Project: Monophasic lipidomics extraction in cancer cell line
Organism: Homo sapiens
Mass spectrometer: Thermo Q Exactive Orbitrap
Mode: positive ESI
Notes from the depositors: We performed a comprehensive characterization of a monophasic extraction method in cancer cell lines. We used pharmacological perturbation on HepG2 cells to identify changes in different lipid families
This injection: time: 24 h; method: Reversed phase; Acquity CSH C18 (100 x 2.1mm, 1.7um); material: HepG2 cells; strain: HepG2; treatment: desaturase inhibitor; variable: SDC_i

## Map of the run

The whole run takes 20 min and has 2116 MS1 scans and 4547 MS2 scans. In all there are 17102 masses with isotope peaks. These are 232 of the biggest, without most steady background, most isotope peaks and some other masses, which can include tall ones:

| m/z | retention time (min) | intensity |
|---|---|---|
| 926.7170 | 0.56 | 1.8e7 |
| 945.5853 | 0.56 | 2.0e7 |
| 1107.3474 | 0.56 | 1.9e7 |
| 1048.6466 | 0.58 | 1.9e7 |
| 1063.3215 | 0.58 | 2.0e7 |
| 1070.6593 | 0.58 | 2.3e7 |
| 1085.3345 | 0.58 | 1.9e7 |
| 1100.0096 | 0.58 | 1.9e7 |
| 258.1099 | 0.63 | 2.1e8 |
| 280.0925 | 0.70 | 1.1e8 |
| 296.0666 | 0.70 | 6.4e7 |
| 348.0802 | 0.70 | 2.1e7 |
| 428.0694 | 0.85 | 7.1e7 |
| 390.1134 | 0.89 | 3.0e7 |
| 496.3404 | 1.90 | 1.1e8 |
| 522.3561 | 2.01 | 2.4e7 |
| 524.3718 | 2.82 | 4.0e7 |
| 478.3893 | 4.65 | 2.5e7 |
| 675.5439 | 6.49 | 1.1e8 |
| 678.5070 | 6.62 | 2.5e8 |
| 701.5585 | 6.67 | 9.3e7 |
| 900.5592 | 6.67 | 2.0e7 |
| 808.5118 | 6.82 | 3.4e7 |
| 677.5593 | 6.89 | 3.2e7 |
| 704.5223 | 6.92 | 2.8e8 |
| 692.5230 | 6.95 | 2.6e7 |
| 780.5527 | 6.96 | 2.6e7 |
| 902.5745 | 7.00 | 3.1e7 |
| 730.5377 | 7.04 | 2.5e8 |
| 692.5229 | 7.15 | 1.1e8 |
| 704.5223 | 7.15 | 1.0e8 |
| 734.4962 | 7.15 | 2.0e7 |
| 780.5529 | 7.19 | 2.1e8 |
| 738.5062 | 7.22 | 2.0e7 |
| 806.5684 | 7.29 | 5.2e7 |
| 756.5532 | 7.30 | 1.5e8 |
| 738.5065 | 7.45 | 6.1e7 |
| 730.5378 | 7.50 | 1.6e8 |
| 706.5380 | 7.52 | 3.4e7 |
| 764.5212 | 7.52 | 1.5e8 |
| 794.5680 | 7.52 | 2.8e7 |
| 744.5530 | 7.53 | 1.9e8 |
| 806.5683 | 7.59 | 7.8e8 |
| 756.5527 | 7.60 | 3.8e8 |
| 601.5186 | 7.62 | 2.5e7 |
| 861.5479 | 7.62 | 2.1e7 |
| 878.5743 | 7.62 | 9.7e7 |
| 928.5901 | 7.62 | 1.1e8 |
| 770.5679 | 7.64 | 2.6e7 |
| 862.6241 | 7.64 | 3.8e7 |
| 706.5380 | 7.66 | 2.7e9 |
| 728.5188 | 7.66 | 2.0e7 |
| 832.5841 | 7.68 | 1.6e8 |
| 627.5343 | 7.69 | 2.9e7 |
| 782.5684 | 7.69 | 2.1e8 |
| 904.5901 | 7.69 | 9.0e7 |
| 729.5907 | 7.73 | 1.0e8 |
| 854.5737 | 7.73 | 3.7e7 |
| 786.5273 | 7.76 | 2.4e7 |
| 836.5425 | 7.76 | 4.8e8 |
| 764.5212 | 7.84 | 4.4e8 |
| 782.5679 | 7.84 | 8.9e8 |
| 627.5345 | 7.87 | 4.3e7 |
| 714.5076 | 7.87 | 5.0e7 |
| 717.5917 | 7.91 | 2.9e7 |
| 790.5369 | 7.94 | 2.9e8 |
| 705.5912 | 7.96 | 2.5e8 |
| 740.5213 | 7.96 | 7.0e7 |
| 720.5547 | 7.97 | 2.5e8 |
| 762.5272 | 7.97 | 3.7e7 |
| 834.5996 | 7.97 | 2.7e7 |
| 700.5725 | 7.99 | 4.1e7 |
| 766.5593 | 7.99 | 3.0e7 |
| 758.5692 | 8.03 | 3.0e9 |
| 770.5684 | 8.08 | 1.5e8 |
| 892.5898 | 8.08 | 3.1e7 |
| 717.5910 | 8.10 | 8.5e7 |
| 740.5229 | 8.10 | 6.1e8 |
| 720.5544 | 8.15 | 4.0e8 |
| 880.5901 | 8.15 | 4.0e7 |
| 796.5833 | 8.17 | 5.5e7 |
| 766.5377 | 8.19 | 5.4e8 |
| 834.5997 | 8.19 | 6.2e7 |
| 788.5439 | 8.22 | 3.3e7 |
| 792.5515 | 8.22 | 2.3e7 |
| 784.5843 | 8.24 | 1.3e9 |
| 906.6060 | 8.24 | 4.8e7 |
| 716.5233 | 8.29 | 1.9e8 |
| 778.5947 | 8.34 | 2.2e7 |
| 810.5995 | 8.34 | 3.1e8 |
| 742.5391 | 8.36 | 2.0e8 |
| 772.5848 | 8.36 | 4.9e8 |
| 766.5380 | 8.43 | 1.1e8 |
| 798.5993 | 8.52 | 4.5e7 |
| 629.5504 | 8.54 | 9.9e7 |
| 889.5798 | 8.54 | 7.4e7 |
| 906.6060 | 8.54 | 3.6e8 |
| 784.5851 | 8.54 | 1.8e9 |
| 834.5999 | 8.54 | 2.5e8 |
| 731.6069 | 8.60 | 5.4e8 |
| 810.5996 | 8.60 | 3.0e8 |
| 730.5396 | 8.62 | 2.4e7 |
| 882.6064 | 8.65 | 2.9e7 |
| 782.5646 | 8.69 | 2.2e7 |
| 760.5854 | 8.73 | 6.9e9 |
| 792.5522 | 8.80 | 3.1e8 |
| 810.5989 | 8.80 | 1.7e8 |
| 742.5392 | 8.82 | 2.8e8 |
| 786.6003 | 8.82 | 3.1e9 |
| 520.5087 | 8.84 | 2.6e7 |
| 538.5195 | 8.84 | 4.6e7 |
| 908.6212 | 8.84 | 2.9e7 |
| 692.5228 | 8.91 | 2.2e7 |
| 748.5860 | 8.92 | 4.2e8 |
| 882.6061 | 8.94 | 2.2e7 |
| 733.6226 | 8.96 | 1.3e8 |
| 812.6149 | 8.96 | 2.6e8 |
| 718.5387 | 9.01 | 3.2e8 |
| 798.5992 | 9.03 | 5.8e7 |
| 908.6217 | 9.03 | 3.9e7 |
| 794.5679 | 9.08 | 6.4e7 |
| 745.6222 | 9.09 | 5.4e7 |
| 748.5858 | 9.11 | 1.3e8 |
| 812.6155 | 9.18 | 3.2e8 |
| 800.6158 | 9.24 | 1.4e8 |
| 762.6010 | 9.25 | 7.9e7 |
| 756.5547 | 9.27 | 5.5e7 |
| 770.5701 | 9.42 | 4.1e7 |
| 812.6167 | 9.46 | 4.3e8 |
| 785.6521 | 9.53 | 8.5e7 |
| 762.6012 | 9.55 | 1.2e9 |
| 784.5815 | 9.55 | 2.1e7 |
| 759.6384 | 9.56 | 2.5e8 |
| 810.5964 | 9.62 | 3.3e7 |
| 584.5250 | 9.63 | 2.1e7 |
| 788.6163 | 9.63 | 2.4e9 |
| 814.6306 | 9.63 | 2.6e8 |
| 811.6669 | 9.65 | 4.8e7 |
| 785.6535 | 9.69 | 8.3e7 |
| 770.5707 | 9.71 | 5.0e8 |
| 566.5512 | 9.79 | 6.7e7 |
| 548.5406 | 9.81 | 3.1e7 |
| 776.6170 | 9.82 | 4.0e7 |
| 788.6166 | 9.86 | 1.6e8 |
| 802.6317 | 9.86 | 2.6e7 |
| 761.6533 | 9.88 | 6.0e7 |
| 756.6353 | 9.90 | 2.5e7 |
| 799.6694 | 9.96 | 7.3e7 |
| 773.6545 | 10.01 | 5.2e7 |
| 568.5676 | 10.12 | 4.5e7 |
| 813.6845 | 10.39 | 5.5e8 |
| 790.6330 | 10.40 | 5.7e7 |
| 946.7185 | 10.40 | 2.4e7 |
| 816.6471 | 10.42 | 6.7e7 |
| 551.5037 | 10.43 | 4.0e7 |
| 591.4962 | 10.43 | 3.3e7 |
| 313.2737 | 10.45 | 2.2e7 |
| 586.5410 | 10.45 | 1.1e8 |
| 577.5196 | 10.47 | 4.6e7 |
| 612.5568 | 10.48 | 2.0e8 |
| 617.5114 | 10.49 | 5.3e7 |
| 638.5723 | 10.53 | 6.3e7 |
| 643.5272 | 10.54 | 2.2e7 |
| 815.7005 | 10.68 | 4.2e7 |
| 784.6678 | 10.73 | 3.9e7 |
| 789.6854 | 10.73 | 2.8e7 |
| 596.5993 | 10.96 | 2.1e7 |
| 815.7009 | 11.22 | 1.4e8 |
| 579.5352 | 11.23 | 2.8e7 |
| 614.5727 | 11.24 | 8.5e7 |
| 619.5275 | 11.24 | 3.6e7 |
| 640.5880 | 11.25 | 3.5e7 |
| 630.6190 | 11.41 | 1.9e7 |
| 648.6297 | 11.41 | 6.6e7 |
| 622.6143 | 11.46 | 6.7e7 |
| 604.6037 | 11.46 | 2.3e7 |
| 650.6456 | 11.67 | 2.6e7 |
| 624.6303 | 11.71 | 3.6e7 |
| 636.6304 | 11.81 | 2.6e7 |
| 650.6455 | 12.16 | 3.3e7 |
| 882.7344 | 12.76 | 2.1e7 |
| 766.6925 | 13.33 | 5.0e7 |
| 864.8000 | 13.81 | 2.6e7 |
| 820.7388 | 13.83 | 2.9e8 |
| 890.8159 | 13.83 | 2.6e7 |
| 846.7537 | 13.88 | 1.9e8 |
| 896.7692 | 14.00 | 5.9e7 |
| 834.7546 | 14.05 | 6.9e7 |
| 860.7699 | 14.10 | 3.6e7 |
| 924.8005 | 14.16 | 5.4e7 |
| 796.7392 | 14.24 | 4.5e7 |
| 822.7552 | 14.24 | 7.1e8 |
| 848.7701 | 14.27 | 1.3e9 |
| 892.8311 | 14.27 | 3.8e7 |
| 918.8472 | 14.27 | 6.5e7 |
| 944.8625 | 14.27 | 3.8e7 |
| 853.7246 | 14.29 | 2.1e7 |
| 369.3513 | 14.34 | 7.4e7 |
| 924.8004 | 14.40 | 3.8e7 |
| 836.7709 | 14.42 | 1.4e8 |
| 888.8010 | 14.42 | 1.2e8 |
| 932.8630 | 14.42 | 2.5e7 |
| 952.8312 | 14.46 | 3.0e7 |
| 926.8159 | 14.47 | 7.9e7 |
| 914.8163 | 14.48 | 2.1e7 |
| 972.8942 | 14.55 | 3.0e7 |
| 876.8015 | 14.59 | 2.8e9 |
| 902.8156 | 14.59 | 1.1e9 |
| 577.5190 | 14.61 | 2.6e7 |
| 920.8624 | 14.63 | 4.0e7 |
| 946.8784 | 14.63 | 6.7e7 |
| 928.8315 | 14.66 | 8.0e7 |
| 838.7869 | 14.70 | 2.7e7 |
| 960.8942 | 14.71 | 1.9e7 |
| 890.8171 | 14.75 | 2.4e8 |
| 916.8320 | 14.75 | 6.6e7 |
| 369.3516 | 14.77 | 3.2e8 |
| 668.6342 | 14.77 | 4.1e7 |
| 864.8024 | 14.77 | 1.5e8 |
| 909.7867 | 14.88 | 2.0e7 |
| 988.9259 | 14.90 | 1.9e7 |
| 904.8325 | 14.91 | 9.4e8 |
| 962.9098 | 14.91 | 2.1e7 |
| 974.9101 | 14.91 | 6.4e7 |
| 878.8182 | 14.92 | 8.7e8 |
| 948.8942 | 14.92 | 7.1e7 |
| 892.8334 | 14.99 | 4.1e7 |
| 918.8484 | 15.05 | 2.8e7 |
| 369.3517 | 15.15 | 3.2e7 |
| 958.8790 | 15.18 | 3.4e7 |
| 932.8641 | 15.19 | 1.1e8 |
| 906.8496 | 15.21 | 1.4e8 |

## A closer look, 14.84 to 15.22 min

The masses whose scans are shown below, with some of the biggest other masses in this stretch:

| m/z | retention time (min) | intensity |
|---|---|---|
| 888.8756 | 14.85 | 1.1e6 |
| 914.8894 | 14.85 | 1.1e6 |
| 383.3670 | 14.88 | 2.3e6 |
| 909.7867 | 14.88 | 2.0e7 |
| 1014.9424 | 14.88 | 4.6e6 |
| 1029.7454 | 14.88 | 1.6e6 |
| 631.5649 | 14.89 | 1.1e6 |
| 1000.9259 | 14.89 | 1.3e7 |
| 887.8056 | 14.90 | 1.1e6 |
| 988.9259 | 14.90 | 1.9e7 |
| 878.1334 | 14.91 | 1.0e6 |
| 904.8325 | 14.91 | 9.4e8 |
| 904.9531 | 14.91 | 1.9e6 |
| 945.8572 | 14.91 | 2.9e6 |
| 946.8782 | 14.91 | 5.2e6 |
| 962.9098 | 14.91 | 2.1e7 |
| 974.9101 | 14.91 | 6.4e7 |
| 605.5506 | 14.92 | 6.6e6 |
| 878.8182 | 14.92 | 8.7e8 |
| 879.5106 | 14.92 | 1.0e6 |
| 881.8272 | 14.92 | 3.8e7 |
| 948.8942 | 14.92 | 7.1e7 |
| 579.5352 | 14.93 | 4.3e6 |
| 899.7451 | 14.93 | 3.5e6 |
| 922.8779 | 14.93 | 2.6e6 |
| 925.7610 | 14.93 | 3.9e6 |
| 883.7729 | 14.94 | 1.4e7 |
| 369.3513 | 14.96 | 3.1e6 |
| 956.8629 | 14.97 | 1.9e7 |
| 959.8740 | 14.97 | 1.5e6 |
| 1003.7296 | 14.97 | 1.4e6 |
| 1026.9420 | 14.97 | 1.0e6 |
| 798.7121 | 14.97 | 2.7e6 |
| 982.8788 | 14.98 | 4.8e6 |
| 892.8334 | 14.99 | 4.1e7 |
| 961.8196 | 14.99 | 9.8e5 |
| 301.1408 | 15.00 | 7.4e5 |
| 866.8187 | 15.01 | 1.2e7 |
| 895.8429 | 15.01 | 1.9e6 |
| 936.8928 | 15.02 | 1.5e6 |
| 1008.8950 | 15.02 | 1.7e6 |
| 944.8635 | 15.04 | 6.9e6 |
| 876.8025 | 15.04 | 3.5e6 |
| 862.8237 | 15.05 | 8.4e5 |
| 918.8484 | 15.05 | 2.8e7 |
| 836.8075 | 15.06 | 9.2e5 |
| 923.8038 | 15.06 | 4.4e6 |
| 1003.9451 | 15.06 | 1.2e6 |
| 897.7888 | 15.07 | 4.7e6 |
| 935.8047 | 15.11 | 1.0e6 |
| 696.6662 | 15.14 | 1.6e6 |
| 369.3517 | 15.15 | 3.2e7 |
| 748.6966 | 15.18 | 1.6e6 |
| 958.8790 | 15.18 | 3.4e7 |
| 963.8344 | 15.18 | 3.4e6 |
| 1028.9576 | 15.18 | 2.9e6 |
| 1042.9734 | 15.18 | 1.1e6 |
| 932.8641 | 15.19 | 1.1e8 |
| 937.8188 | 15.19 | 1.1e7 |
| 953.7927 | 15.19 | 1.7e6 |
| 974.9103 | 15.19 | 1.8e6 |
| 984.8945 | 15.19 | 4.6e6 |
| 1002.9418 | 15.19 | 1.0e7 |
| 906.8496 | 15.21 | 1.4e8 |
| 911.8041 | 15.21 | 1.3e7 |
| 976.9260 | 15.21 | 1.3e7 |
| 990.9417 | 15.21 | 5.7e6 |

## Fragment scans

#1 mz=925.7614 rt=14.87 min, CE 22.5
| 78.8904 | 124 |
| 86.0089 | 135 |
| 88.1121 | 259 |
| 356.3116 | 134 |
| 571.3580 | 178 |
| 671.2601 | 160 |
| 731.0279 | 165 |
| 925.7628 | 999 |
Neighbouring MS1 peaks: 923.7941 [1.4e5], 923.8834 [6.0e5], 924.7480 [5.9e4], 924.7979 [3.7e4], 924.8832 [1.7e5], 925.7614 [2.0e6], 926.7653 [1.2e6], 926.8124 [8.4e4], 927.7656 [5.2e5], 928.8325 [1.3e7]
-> Ion formula probably C57H106KO6+. Another ion of the same compound would help confirm this. Much of the strong signal is not assigned to this ion.

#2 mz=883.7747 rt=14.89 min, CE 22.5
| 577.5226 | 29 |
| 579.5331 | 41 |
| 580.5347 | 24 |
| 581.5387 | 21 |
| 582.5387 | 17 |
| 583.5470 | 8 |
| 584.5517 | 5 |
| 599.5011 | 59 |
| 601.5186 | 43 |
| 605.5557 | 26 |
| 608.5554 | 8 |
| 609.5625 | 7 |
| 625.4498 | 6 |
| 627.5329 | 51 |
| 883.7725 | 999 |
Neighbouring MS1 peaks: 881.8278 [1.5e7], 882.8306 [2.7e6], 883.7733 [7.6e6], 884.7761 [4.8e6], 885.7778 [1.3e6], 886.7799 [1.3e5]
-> Likely formula C55H104O6 ([M+Na]+, ion C55H104NaO6+). (p = 0.95). Likely class: Glycerolipids.
Peaks:
  583.5470 C40H71O2+
  599.5011 C37H68NaO4+
  627.5329 C39H72NaO4+
  883.7725 precursor

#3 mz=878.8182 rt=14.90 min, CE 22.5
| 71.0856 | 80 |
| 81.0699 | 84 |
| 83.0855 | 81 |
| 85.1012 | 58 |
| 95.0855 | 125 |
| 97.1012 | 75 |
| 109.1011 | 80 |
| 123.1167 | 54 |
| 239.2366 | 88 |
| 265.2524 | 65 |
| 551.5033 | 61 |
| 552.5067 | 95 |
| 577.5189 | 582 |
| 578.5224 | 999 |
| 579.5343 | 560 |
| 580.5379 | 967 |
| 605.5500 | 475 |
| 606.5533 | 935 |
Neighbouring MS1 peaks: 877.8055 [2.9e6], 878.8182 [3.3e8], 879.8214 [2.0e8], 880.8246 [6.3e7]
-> Comes out with scan 2, and the two masses fit one molecule, C55H104O6, as [M+Na]+ there and [M+NH4]+ here. [M+NH4]+ of TG 52:1, C55H104O6 (rule-based lipid annotation).
Peaks:
  71.0856 C5H11+
  81.0699 C6H9+
  83.0855 C6H11+
  85.1012 C6H13+
  95.0855 C7H11+
  97.1012 C7H13+
  109.1011 C8H13+
  123.1167 C9H15+
  239.2366 C16H31O+
  265.2524 C18H33O+
  551.5033 C35H67O4+
  577.5189 C37H69O4+
  579.5343 C37H71O4+
  605.5500 C39H73O4+

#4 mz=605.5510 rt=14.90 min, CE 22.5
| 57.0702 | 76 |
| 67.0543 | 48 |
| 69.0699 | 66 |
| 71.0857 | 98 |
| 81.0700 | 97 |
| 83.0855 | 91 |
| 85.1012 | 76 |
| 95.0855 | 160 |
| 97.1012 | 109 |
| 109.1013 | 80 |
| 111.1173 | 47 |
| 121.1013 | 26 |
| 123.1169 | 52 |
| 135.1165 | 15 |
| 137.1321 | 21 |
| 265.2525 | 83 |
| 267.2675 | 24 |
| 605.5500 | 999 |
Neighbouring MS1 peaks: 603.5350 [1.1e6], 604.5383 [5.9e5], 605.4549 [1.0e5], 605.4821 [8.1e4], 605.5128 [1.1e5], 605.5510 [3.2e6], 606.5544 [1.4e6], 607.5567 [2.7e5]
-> Appears at about the same time as scan 3, whose fragments include this mass, so it may be a piece formed before the scan. Going by this scan only: Composition C39H73O4+; not identified further. (p = 1.00).
Peaks:
  57.0702 C4H9+
  67.0543 C5H7+
  69.0699 C5H9+
  71.0857 C5H11+
  81.0700 C6H9+
  83.0855 C6H11+
  85.1012 C6H13+
  95.0855 C7H11+
  97.1012 C7H13+
  109.1013 C8H13+
  111.1173 C8H15+
  121.1013 C9H13+
  123.1169 C9H15+
  135.1165 C10H15+
  137.1321 C10H17+
  265.2525 C18H33O+
  267.2675 C18H35O+
  605.5500 precursor

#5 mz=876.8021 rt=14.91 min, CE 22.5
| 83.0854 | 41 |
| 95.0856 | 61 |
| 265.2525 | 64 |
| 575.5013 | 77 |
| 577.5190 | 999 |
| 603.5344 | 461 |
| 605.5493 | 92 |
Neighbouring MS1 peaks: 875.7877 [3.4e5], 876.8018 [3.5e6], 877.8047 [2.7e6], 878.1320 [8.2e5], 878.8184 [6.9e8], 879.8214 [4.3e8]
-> Lipid: TG 52:2 (C55H102O6, [M+NH4]+). Only the total of carbons and double bonds is known.
Peaks:
  83.0854 C6H11+
  95.0856 C7H11+
  265.2525 C18H33O+
  575.5013 C37H67O4+
  577.5190 C37H69O4+
  603.5344 C39H71O4+
  605.5493 C39H73O4+

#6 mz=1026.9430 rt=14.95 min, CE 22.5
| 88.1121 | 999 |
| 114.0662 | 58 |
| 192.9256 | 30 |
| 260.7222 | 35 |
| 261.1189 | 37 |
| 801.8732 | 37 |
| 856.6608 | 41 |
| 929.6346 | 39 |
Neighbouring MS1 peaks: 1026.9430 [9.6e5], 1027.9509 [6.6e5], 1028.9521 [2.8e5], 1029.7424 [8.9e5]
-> Ion formula probably C66H124NO6+. (p = 0.56)

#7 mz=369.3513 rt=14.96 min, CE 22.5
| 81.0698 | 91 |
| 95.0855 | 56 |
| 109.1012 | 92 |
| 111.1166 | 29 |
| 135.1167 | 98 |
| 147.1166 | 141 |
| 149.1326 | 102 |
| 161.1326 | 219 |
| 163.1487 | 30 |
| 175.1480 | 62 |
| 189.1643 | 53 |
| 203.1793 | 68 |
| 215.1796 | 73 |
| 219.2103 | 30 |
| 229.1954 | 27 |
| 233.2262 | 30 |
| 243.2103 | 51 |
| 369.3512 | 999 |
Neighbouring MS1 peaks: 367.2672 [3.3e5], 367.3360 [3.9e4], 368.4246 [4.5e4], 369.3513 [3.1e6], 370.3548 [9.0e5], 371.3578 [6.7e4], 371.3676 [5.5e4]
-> Composition C27H45+; not identified further. (p = 1.00).
Peaks:
  81.0698 C6H9+
  95.0855 C7H11+
  109.1012 C8H13+
  111.1166 C8H15+
  135.1167 C10H15+
  147.1166 C11H15+
  149.1326 C11H17+
  161.1326 C12H17+
  163.1487 C12H19+
  175.1480 C13H19+
  189.1643 C14H21+
  203.1793 C15H23+
  215.1796 C16H23+
  219.2103 C16H27+
  229.1954 C17H25+
  233.2262 C17H29+
  243.2103 C18H27+
  369.3512 precursor

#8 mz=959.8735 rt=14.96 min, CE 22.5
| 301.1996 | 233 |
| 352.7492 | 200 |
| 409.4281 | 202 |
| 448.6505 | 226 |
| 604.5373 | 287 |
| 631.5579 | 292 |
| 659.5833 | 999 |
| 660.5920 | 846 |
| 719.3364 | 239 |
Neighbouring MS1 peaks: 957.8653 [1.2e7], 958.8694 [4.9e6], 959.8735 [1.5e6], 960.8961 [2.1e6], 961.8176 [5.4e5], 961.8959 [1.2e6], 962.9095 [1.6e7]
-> Ion formula probably C60H115N2O6+. Another ion of the same compound would help confirm this. (p = 0.84).
Peaks:
  301.1996 C16H29O5+
  631.5579 C36H75N2O6+
  659.5833 C42H77NO4+•
  660.5920 C42H78NO4+

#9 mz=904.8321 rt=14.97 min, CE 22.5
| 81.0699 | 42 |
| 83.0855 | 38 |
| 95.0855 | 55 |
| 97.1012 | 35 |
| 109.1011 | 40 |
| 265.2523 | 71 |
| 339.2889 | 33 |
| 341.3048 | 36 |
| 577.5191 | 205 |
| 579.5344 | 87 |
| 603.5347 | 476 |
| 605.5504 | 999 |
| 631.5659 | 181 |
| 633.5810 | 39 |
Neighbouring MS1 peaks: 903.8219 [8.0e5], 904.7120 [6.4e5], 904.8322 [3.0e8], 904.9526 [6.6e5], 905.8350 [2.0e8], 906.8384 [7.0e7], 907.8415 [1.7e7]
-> Comes out with scan 1, and together they fit one molecule, C57H106O6, as [M+K]+ there and [M+NH4]+ here. [M+NH4]+ of TG 54:2, C57H106O6 (rule-based lipid annotation).
Peaks:
  81.0699 C6H9+
  95.0855 C7H11+
  109.1011 C8H13+
  265.2523 C18H33O+
  577.5191 C37H69O4+
  579.5344 C37H71O4+
  603.5347 C39H71O4+
  605.5504 C39H73O4+
  631.5659 C41H75O4+

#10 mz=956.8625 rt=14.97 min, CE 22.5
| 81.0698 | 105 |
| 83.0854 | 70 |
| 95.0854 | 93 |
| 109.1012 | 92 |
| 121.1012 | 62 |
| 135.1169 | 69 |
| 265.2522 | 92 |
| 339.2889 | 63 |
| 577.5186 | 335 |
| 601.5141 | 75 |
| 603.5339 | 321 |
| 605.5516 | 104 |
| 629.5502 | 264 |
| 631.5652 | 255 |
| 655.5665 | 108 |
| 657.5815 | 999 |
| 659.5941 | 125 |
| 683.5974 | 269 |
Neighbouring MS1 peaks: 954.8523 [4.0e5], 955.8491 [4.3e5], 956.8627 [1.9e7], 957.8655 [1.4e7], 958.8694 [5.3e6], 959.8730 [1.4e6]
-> [M+NH4]+ of TG 58:4, C61H110O6 (rule-based lipid annotation). Sum composition; the individual chains are not resolved.
Peaks:
  81.0698 C6H9+
  83.0854 C6H11+
  95.0854 C7H11+
  109.1012 C8H13+
  121.1012 C9H13+
  135.1169 C10H15+
  265.2522 C18H33O+
  339.2889 C21H39O3+
  577.5186 C37H69O4+
  603.5339 C39H71O4+
  605.5516 C39H73O4+
  629.5502 C41H73O4+
  631.5652 C41H75O4+
  655.5665 C43H75O4+
  657.5815 C43H77O4+
  659.5941 C43H79O4+
  683.5974 C45H79O4+

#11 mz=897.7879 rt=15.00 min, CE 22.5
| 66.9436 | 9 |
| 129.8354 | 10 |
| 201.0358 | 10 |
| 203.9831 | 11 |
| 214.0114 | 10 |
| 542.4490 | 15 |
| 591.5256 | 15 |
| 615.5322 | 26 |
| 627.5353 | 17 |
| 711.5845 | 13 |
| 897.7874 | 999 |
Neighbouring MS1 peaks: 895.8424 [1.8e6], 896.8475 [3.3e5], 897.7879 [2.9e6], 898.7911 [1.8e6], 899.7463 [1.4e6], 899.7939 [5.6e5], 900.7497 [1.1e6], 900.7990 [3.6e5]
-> Composition C56H106NaO6+; not identified further. Another ion of the same compound would help confirm this.

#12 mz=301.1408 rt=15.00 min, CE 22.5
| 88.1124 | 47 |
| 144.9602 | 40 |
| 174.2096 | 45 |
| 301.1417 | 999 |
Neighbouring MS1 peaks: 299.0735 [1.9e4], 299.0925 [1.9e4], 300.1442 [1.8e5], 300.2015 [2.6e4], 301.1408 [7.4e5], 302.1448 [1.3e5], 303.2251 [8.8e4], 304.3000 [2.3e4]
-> Composition C16H22NaO4+; not identified further. Another ion of the same compound would help confirm this.

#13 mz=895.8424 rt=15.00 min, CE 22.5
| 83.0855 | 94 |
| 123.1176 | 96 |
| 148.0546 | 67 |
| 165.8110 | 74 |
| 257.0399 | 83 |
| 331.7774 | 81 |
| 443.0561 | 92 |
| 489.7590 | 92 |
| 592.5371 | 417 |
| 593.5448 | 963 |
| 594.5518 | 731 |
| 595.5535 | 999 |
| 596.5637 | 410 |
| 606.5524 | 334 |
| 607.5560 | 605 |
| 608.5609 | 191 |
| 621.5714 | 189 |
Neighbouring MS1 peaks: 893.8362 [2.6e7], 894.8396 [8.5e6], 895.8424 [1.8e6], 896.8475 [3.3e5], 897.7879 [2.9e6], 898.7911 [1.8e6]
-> Composition C55H111N2O6+; not identified further. Another ion of the same compound would help confirm this.

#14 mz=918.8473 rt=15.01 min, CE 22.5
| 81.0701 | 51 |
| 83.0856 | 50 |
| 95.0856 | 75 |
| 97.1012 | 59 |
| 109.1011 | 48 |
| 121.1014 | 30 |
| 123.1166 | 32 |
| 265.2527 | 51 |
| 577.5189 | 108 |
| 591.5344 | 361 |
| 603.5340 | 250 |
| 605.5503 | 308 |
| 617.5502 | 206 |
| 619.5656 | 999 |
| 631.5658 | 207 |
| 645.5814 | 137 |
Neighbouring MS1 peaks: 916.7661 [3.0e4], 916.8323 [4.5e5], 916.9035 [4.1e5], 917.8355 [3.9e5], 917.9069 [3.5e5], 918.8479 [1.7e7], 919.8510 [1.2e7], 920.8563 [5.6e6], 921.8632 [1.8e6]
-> Lipid: TG 55:2 (C58H108O6, [M+NH4]+).
Peaks:
  81.0701 C6H9+
  83.0856 C6H11+
  95.0856 C7H11+
  97.1012 C7H13+
  109.1011 C8H13+
  265.2527 C18H33O+
  577.5189 C37H69O4+
  591.5344 C38H71O4+
  603.5340 C39H71O4+
  605.5503 C39H73O4+
  617.5502 C40H73O4+
  619.5656 C40H75O4+
  631.5658 C41H75O4+
  645.5814 C42H77O4+

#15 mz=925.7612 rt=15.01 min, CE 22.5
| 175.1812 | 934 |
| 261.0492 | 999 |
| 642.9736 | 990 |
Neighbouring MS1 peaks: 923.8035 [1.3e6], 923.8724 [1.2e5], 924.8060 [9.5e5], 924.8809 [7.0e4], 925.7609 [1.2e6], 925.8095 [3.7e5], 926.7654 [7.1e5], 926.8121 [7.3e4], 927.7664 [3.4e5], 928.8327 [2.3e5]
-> Appears at about the same time as scan 9, and the two masses fit one molecule, C57H106O6, as [M+NH4]+ there and [M+K]+ here. That would make the ion C57H106KO6+.

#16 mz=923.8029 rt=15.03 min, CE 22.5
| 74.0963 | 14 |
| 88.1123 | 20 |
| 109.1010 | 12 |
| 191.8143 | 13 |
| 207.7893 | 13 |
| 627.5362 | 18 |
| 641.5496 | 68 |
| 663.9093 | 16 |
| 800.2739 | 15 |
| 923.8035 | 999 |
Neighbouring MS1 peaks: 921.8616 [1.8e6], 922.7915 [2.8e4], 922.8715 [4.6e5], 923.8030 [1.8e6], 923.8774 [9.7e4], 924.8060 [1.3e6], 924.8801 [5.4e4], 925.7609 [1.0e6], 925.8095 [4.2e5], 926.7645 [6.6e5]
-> Comes out with scan 14, and together they fit one molecule, C58H108O6, as [M+NH4]+ there and [M+Na]+ here. The ion is then C58H108NaO6+.
Peaks:
  109.1010 C8H13+
  627.5362 C41H71O4+
  923.8035 precursor

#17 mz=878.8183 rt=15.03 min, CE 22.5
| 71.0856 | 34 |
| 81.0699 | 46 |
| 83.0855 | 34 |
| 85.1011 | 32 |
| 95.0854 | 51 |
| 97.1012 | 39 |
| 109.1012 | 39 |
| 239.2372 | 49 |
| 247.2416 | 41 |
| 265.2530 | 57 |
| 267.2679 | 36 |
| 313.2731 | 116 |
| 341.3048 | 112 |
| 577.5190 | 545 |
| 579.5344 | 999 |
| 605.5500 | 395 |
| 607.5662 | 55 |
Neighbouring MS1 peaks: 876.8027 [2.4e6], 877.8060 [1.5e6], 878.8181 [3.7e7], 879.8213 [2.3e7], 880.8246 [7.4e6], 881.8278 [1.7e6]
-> Elutes with scan 2, and the two masses fit one molecule, C55H104O6, as [M+Na]+ there and [M+NH4]+ here. Lipid: TG 52:1 (C55H104O6, [M+NH4]+). Sum composition; the individual chains are not resolved.
Peaks:
  81.0699 C6H9+
  95.0854 C7H11+
  239.2372 C16H31O+
  247.2416 C18H31+
  265.2530 C18H33O+
  313.2731 C19H37O3+
  341.3048 C21H41O3+
  577.5190 C37H69O4+
  579.5344 C37H71O4+
  605.5500 C39H73O4+
  607.5662 C39H75O4+

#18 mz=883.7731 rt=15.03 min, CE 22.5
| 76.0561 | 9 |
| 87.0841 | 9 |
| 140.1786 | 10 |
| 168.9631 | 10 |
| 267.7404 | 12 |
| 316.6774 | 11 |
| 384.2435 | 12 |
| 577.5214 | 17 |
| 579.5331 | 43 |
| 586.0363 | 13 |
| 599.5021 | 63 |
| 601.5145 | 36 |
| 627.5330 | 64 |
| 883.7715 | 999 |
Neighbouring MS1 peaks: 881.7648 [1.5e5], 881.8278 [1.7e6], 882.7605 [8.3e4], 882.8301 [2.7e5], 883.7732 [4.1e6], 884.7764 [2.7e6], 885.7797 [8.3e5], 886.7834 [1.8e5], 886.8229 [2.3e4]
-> Elutes with scan 3, and together they fit one molecule, C55H104O6, as [M+NH4]+ there and [M+Na]+ here. So this ion is probably C55H104NaO6+.
Peaks:
  577.5214 C37H69O4+
  599.5021 C37H68NaO4+
  601.5145 C37H70NaO4+
  627.5330 C39H72NaO4+
  883.7715 precursor

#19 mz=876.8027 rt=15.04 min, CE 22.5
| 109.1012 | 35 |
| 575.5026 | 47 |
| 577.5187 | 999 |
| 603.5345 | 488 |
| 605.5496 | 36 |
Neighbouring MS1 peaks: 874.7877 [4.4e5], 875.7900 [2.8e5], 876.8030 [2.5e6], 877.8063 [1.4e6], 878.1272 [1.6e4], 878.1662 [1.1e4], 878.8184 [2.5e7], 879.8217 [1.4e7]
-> [M+NH4]+ of TG 52:2, C55H102O6 (rule-based lipid annotation). Sum composition; the individual chains are not resolved.
Peaks:
  575.5026 C37H67O4+
  577.5187 C37H69O4+
  603.5345 C39H71O4+

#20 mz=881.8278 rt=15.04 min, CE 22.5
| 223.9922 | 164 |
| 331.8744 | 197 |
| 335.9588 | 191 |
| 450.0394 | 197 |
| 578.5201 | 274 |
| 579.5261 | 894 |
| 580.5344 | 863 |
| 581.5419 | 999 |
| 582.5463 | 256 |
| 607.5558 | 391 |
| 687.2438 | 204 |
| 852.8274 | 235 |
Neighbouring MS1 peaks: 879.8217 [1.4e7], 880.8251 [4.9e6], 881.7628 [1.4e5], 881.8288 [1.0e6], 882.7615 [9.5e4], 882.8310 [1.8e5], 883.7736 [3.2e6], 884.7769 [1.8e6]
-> Composition C54H109N2O6+; not identified further. Another ion of the same compound would help confirm this.

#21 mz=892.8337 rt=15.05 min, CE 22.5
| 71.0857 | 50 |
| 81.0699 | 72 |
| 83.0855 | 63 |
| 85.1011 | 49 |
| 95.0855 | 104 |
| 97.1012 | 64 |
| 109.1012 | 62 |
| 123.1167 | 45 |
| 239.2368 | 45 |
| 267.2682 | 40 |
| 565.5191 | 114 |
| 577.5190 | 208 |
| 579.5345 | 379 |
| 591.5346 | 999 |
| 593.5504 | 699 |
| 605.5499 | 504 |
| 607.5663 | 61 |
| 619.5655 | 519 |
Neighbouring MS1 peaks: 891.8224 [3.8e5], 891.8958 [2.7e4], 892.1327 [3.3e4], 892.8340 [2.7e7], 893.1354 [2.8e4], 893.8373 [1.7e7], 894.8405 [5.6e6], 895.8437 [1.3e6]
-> Level 3: TG 53:1 | C56H106O6 | [M+NH4]+.
Peaks:
  71.0857 C5H11+
  81.0699 C6H9+
  83.0855 C6H11+
  85.1011 C6H13+
  95.0855 C7H11+
  97.1012 C7H13+
  109.1012 C8H13+
  123.1167 C9H15+
  239.2368 C16H31O+
  267.2682 C18H35O+
  565.5191 C36H69O4+
  577.5190 C37H69O4+
  579.5345 C37H71O4+
  591.5346 C38H71O4+
  593.5504 C38H73O4+
  605.5499 C39H73O4+
  607.5663 C39H75O4+
  619.5655 C40H75O4+

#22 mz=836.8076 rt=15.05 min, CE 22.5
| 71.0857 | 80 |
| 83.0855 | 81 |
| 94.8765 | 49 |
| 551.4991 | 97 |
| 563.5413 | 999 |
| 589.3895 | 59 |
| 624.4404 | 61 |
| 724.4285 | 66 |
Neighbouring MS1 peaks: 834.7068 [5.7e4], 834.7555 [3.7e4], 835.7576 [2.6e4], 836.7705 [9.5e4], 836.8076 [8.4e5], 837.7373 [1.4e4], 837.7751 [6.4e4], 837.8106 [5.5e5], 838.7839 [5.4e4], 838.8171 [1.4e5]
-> Likely formula C53H102O5 ([M+NH4]+, ion C53H106NO5+). (p = 0.90). Likely class: Glycerolipids.
Peaks:
  71.0857 C5H11+
  83.0855 C6H11+
  563.5413 C37H71O3+

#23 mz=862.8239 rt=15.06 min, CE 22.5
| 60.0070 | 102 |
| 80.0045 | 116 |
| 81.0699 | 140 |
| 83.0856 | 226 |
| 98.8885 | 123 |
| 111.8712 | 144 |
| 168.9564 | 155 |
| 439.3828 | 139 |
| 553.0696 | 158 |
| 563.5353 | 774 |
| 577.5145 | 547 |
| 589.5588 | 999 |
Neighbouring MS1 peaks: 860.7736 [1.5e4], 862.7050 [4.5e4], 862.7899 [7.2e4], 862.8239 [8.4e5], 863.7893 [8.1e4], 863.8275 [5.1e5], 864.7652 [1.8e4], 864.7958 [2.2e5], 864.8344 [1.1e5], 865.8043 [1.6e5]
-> Composition C55H108NO5+; not identified further. A better scan would help confirm this.

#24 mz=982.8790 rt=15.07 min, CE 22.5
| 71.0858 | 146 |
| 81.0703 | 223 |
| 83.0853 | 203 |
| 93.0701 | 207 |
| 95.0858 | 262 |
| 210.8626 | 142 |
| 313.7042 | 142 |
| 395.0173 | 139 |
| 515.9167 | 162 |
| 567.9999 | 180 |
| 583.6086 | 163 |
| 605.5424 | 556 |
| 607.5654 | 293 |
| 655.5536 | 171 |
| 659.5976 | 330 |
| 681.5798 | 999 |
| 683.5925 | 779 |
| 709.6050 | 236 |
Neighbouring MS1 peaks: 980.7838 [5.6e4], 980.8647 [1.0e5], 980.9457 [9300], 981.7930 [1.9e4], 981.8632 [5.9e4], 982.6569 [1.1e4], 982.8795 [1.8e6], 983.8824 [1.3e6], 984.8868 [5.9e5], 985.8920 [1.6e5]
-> triacylglycerol; TG 60:5; C63H112O6; [M+NH4]+. Sum composition; the individual chains are not resolved.
Peaks:
  71.0858 C5H11+
  81.0703 C6H9+
  83.0853 C6H11+
  93.0701 C7H9+
  95.0858 C7H11+
  607.5654 C39H75O4+
  655.5536 C42H73NO4+•
  659.5976 C43H79O4+
  681.5798 C45H77O4+

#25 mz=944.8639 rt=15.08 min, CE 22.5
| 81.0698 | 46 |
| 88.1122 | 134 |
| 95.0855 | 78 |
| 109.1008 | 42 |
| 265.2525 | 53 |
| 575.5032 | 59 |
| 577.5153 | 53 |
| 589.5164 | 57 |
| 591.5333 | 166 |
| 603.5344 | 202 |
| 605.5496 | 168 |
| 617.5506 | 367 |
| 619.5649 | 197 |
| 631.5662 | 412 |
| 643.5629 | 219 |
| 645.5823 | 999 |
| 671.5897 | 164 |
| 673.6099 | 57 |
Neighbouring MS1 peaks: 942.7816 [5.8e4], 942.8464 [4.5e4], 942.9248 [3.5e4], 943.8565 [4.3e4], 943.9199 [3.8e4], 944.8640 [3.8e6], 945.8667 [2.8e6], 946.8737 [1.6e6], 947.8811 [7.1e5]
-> Composition C60H114NO6+; not identified further. (p = 1.00). Likely class: Glycerolipids.
Peaks:
  81.0698 C6H9+
  95.0855 C7H11+
  109.1008 C8H13+
  265.2525 C18H33O+
  575.5032 C37H67O4+
  589.5164 C38H69O4+
  591.5333 C38H71O4+
  603.5344 C39H71O4+
  605.5496 C39H73O4+
  617.5506 C40H73O4+
  619.5649 C40H75O4+
  631.5662 C41H75O4+
  643.5629 C42H75O4+
  645.5823 C42H77O4+
  673.6099 C44H81O4+

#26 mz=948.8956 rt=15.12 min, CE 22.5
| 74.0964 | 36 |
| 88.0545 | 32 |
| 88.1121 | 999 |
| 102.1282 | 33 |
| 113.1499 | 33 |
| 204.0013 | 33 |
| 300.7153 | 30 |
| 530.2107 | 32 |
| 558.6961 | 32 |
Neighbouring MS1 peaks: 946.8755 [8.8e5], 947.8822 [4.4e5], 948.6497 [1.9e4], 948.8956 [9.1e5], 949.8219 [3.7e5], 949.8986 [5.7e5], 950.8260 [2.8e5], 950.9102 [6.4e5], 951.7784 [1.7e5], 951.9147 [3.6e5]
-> Ion formula probably C60H118NO6+. A better scan would help confirm this. (p = 0.76)

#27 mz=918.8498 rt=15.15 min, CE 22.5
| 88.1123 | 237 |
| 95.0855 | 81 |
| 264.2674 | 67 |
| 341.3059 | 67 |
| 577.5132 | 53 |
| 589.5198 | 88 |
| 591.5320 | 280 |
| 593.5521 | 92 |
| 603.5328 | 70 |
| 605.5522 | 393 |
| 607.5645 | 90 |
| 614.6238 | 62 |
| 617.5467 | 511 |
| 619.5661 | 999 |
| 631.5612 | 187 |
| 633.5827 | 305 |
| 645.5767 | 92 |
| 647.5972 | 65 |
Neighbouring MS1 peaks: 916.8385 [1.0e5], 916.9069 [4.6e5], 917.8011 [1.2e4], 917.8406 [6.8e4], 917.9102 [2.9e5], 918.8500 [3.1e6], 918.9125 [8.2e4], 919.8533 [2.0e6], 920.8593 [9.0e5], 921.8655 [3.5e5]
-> Composition C58H112NO6+; not identified further. (p = 1.00). Likely class: Glycerolipids.
Peaks:
  95.0855 C7H11+
  264.2674 C18H34N+
  341.3059 C21H41O3+
  589.5198 C38H69O4+
  591.5320 C38H71O4+
  593.5521 C38H73O4+
  603.5328 C39H71O4+
  605.5522 C39H73O4+
  607.5645 C39H75O4+
  614.6238 C42H80NO+
  617.5467 C40H73O4+
  619.5661 C40H75O4+
  633.5827 C41H77O4+
  647.5972 C42H79O4+

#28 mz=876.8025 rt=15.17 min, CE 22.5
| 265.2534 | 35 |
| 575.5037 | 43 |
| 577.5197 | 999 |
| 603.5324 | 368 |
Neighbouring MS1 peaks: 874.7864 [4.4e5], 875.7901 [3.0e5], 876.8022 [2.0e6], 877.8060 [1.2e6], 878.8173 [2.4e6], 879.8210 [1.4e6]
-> Level 3: TG 52:2 | C55H102O6 | [M+NH4]+. Only the total of carbons and double bonds is known.
Peaks:
  575.5037 C37H67O4+
  577.5197 C37H69O4+
  603.5324 C39H71O4+

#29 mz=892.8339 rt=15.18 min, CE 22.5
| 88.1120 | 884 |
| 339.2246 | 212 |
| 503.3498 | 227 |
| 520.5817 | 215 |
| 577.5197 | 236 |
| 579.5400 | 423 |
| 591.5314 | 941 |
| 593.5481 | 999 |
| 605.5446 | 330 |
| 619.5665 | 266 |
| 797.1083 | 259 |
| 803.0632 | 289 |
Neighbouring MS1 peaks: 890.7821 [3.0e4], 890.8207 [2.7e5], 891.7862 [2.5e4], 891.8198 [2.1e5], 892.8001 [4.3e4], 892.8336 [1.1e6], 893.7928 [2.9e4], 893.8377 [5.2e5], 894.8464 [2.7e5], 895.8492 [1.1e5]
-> Composition C56H110NO6+; not identified further. (p = 1.00). Likely class: Glycerolipids.
Peaks:
  520.5817 C36H74N+
  577.5197 C37H69O4+
  591.5314 C38H71O4+
  593.5481 C38H73O4+
  619.5665 C40H75O4+

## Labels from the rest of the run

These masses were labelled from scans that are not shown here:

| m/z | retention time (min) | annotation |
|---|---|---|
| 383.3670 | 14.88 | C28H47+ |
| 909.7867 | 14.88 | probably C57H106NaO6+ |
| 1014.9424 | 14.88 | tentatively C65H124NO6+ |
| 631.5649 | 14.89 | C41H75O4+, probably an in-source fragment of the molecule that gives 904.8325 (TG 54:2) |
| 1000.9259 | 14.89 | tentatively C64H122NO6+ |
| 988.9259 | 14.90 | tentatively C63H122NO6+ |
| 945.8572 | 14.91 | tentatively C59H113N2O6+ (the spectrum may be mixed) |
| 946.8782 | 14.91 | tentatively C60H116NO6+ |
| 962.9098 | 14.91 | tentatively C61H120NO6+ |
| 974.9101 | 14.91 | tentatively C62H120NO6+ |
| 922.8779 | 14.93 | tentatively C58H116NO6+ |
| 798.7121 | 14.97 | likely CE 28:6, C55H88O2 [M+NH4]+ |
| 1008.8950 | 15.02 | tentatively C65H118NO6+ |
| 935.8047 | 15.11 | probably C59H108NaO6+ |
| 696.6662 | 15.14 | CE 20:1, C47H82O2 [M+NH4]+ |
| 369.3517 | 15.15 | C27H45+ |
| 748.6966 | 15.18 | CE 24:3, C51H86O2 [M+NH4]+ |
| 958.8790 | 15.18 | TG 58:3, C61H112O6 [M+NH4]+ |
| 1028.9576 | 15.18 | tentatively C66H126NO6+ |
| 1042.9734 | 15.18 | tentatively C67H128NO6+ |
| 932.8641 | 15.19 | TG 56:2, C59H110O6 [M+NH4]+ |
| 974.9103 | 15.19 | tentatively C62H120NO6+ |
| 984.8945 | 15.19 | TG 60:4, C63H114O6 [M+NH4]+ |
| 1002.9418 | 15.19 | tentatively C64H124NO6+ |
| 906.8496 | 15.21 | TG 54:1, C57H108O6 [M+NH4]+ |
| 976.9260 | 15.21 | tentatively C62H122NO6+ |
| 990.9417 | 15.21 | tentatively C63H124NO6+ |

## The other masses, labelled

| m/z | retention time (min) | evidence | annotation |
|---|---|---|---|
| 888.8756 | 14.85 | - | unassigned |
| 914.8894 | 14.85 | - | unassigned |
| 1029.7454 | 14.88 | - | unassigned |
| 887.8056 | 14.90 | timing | probably [M+H]+ of the molecule that gives 904.8325 (TG 54:2) |
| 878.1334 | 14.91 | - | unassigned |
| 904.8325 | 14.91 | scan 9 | TG 54:2, C57H106O6 [M+NH4]+ |
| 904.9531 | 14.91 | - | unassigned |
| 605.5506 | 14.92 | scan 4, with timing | C39H73O4+, probably an in-source fragment of the molecule that gives 904.8325 (TG 54:2) |
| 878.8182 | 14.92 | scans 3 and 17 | TG 52:1, C55H104O6 [M+NH4]+ |
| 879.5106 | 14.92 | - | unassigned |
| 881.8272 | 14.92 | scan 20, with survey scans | probably an isotope peak of 878.8182, and not the ion that its scan alone suggests |
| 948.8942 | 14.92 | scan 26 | tentatively C60H118NO6+ |
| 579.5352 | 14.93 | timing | probably an in-source fragment of the molecule that gives 878.8182 (TG 52:1) |
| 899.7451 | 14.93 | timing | probably [M+K]+ of the molecule that gives 878.8182 (TG 52:1) |
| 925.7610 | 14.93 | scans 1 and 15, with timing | probably [M+K]+ of the molecule that gives 904.8325 (TG 54:2) |
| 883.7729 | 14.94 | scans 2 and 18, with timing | probably [M+Na]+ of the molecule that gives 878.8182 (TG 52:1) |
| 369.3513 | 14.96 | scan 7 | C27H45+ |
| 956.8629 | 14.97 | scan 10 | TG 58:4, C61H110O6 [M+NH4]+ |
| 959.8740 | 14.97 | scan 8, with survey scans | probably an isotope peak of 956.8629, and not the ion that its scan alone suggests |
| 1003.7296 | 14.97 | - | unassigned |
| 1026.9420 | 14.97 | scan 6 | tentatively C66H124NO6+ |
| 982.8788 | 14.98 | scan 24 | TG 60:5, C63H112O6 [M+NH4]+ |
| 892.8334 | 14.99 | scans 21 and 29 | TG 53:1, C56H106O6 [M+NH4]+ |
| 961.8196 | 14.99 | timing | probably [M+Na]+ of the molecule that gives 956.8629 (TG 58:4) |
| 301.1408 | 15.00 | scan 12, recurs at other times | probably C16H22NaO4+ (perhaps background, or a peak's tail) |
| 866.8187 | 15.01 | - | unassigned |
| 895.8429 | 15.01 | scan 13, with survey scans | probably an isotope peak of 892.8334, and not the ion that its scan alone suggests |
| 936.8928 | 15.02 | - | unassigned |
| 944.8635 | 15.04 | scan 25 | C60H114NO6+ |
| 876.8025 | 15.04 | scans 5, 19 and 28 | TG 52:2, C55H102O6 [M+NH4]+ |
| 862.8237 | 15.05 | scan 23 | probably C55H108NO5+ |
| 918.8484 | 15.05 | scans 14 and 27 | TG 55:2, C58H108O6 [M+NH4]+ |
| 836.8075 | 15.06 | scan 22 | probably C53H102O5 [M+NH4]+ |
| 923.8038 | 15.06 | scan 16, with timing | probably [M+Na]+ of the molecule that gives 918.8484 (TG 55:2) |
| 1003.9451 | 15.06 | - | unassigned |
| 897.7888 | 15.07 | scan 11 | probably C56H106NaO6+ |
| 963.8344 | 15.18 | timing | probably [M+Na]+ of the molecule that gives 958.8790 (TG 58:3) |
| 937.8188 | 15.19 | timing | probably [M+Na]+ of the molecule that gives 932.8641 (TG 56:2) |
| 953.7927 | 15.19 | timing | probably [M+K]+ of the molecule that gives 932.8641 (TG 56:2) |
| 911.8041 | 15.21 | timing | probably [M+Na]+ of the molecule that gives 906.8496 (TG 54:1) |

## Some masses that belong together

- At 14.91 min, 5 masses probably come from one molecule, TG 54:2 (C57H106O6): 904.8325 [M+NH4]+, 887.8056 [M+H]+, 925.7610 [M+K]+, 605.5506 fragment and 631.5649 fragment.
- At 14.92 min, 4 masses probably come from one molecule, TG 52:1 (C55H104O6): 878.8182 [M+NH4]+, 883.7729 [M+Na]+, 899.7451 [M+K]+ and 579.5352 fragment.
- At 14.97 min, 2 masses probably come from one molecule, TG 58:4 (C61H110O6): 956.8629 [M+NH4]+ and 961.8196 [M+Na]+.
- At 15.05 min, 2 masses probably come from one molecule, TG 55:2 (C58H108O6): 918.8484 [M+NH4]+ and 923.8038 [M+Na]+.
- At 15.18 min, 2 masses probably come from one molecule, TG 58:3 (C61H112O6): 958.8790 [M+NH4]+ and 963.8344 [M+Na]+.
- At 15.19 min, 3 masses probably come from one molecule, TG 56:2 (C59H110O6): 932.8641 [M+NH4]+, 937.8188 [M+Na]+ and 953.7927 [M+K]+.
- At 15.21 min, 2 masses probably come from one molecule, TG 54:1 (C57H108O6): 906.8496 [M+NH4]+ and 911.8041 [M+Na]+.